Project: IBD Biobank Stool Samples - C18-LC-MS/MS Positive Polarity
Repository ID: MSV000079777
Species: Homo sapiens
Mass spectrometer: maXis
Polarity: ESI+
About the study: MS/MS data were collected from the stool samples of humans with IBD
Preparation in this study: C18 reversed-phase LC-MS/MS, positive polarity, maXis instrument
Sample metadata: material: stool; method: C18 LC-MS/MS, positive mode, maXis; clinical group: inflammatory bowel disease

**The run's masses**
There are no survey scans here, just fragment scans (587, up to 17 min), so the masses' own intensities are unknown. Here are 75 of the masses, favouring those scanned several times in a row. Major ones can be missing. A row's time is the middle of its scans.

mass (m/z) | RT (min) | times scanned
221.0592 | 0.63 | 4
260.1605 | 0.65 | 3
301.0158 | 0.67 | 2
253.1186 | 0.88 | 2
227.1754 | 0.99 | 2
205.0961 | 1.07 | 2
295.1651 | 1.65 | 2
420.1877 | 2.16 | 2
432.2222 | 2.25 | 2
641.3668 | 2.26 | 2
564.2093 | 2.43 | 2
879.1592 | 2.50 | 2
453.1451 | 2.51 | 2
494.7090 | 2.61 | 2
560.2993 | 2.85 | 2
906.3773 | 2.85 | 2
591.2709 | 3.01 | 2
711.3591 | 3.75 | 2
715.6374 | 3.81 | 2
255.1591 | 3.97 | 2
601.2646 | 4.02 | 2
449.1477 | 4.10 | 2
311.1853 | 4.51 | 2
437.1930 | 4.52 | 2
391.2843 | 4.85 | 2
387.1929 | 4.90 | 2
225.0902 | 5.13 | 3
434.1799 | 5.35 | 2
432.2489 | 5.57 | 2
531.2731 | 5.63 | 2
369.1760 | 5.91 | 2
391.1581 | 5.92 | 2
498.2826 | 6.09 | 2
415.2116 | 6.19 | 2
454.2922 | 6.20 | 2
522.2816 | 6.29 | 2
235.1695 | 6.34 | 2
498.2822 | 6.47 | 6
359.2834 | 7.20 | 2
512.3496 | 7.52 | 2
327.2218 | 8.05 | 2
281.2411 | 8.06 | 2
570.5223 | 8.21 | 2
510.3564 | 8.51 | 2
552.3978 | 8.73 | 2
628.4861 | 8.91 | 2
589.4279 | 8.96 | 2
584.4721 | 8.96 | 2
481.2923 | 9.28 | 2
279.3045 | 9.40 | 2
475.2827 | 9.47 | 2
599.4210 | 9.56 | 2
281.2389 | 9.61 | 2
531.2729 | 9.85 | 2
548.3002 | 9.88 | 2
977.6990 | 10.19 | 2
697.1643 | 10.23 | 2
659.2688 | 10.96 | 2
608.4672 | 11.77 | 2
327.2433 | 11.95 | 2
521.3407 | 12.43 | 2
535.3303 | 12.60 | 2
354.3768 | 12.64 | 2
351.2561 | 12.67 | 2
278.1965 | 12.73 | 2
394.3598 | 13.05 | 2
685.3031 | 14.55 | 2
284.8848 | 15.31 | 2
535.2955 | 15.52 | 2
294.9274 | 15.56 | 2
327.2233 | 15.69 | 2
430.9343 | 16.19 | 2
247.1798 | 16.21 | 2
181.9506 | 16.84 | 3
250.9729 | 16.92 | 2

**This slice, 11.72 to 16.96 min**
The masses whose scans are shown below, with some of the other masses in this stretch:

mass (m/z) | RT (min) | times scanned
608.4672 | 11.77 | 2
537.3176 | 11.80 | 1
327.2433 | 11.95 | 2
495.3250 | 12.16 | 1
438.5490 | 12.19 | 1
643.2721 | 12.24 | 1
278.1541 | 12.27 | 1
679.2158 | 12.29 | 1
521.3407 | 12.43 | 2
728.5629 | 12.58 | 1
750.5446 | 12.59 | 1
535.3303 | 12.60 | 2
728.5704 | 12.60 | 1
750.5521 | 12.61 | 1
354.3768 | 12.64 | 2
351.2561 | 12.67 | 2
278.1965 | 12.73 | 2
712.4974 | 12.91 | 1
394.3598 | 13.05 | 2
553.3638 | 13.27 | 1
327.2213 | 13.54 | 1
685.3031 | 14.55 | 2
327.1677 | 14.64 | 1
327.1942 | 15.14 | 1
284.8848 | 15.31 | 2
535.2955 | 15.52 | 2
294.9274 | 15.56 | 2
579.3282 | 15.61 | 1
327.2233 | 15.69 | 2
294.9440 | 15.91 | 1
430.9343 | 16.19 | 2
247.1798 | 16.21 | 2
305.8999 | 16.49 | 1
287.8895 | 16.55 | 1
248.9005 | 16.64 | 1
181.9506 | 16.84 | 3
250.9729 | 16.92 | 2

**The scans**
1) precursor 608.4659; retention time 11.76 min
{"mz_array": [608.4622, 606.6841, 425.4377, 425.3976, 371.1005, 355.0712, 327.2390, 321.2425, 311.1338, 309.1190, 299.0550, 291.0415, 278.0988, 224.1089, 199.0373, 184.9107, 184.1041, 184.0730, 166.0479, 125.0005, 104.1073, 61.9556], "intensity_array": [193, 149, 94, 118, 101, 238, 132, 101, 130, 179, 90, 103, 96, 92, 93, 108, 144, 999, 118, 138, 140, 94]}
[M+H]+ of LPC 24:0, C32H66NO7P (rule-based lipid annotation).
Fragment ions: 608.4622: C32H67NO7P+ (precursor) | 425.3976: C27H53O3+ | 321.2425: C20H33O3+ | 184.0730: C5H15NO4P+ | 125.0005: C2H6O4P+ | 104.1073: C5H14NO+

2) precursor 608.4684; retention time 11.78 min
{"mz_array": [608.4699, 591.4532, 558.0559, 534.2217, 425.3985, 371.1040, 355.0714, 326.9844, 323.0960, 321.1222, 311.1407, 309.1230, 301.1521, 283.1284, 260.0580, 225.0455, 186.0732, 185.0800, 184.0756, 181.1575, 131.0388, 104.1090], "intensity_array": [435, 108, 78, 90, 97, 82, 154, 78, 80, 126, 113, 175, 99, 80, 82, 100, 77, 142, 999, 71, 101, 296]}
Ion formula probably C32H67NO7P+. A better scan would help confirm this.

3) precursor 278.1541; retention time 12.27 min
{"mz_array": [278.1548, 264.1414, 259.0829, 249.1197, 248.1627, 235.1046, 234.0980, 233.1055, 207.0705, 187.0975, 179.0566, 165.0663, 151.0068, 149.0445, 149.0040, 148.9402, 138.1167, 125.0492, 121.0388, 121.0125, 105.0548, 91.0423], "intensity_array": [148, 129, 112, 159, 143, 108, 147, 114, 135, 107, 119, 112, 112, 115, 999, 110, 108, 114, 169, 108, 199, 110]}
Fragments with one fitting formula: 105.0548 C4H9O3+. No confident formula. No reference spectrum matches.

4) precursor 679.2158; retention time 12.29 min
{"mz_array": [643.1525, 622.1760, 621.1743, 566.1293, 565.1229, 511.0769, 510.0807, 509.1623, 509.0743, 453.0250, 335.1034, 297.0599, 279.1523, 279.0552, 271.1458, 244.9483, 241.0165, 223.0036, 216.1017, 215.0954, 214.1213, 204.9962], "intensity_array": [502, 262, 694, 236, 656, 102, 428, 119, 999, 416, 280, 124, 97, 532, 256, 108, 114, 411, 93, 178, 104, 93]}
Ranked ion formulas (unconfirmed): C27H39N2O18+, score 0.09. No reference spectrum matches.

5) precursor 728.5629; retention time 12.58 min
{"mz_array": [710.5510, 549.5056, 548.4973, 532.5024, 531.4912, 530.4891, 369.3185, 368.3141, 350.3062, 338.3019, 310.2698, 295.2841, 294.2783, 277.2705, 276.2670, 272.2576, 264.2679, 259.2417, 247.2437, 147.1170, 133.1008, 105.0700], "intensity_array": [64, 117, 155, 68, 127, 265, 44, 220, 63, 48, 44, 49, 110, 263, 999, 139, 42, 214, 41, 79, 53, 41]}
Lipid HexCer 35:2;O3 (C41H77NO9, [M+H]+); chains and positions are not fixed.
Fragment ions: 710.5510: C41H76NO8+ | 548.4973: C39H64O+• | 530.4891: C35H64NO2+ | 368.3141: C22H42NO3+ | 350.3062: C22H40NO2+ | 338.3019: C21H40NO2+ | 294.2783: C19H36NO+ | 276.2670: C19H34N+ | 272.2576: C16H34NO2+ | 264.2679: C18H34N+ | 259.2417: C19H31+ | 147.1170: C11H15+ | 133.1008: C10H13+ | 105.0700: C8H9+

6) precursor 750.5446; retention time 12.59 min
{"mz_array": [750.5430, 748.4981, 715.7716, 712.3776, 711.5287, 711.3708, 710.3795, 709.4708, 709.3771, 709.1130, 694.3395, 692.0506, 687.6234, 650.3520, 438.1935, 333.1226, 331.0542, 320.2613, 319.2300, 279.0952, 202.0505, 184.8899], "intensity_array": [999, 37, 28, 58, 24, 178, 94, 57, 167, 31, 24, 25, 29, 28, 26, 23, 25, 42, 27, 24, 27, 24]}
Comes out with scan 5, and together they fit one molecule, C41H77NO9, as [M+H]+ there and [M+Na]+ here. That would make the ion C41H77NNaO9+.

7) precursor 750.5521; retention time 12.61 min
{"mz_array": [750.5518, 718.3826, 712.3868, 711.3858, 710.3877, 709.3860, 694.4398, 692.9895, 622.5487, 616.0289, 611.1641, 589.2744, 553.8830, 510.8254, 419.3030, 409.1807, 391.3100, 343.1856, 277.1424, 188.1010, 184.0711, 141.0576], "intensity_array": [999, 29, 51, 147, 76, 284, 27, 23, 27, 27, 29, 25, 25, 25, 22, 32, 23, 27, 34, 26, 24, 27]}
Composition C41H77NNaO9+; not identified further. This ion alone may not settle the call.

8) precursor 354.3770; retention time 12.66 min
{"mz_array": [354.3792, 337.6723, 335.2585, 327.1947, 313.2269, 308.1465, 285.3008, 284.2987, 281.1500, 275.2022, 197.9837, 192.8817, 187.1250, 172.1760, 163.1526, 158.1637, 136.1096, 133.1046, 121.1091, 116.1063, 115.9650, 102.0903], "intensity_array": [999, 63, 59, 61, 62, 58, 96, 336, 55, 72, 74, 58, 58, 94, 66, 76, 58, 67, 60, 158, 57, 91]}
No confident formula. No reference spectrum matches.

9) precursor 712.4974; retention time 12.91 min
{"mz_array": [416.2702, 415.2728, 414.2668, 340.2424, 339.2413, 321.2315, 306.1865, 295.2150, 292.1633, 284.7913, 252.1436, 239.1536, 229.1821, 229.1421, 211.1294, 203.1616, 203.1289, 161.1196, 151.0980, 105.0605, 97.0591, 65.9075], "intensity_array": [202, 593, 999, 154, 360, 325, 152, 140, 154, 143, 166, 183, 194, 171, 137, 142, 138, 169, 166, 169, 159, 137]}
No confident formula. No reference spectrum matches.

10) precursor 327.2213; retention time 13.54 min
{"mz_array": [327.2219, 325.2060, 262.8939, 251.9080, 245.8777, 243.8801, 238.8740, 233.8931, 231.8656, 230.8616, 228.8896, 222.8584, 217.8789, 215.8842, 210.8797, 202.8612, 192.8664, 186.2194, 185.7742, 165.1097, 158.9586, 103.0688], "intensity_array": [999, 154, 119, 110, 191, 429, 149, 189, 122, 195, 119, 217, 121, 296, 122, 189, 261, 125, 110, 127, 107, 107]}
No confident formula. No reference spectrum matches.

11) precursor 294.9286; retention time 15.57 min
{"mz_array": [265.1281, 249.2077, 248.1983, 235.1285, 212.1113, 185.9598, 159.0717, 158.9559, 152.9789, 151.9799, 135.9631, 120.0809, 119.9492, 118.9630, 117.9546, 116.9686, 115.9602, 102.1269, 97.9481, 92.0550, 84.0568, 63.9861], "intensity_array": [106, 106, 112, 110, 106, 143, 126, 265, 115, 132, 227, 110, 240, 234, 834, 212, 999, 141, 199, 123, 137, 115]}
No confident formula. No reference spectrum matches.

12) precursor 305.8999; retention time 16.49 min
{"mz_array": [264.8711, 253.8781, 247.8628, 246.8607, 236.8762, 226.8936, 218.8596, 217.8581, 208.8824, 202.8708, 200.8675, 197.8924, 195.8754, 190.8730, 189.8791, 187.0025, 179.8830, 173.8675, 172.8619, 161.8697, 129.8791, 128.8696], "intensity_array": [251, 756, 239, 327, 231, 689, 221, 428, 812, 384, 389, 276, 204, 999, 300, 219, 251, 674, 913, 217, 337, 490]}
Likely inorganic or metal-containing ion. A better scan would help confirm this.

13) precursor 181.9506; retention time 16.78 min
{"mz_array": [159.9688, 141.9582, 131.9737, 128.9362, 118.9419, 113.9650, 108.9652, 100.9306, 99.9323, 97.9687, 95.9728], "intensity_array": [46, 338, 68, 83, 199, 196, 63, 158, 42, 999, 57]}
Likely inorganic or metal-containing ion.

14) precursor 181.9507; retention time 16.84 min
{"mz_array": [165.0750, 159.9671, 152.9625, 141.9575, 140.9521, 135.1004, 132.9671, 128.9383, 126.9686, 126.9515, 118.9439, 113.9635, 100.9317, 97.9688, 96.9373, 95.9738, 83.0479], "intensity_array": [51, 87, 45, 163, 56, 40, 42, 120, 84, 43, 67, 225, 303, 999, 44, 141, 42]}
Likely inorganic or metal-containing ion.

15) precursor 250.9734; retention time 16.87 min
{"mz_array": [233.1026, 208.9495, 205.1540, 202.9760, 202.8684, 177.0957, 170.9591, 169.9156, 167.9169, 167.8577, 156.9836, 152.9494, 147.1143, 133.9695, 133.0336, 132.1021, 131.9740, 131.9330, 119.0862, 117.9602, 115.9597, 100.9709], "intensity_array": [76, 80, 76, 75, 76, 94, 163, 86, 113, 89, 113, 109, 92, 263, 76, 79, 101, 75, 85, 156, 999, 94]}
No confident formula. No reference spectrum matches.

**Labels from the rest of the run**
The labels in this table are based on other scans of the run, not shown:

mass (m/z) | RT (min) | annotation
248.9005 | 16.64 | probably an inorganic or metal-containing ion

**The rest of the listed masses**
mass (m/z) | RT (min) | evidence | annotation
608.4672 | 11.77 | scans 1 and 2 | LPC 24:0, C32H66NO7P [M+H]+
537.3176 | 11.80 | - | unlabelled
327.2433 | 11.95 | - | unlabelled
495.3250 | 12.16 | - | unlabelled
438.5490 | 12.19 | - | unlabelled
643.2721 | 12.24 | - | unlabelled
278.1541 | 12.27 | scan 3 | unlabelled
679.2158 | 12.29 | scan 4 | unlabelled
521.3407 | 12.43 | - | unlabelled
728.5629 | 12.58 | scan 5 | HexCer 35:2;O3, C41H77NO9 [M+H]+
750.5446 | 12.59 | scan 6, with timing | probably [M+Na]+ of the molecule that gives 728.5629 (HexCer 35:2;O3)
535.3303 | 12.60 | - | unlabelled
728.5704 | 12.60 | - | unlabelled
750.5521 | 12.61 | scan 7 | probably C41H77NNaO9+
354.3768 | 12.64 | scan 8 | unlabelled
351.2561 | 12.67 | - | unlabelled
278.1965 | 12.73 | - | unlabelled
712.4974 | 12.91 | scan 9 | unlabelled
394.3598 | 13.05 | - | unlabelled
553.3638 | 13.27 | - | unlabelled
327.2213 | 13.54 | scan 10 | unlabelled
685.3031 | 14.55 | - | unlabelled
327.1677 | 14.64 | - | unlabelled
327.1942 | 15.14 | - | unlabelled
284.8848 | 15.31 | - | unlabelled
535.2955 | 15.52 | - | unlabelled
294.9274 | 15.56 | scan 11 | unlabelled
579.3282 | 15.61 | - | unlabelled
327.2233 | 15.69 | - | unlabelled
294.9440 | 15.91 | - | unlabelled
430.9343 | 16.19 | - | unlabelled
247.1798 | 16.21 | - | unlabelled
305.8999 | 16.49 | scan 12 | probably an inorganic or metal-containing ion
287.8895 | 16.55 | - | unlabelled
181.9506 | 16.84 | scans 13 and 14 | probably an inorganic or metal-containing ion
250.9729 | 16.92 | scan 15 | unlabelled

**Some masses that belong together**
- At 12.58 min, 2 masses probably come from one molecule, HexCer 35:2;O3 (C41H77NO9): 728.5629 [M+H]+ and 750.5446 [M+Na]+.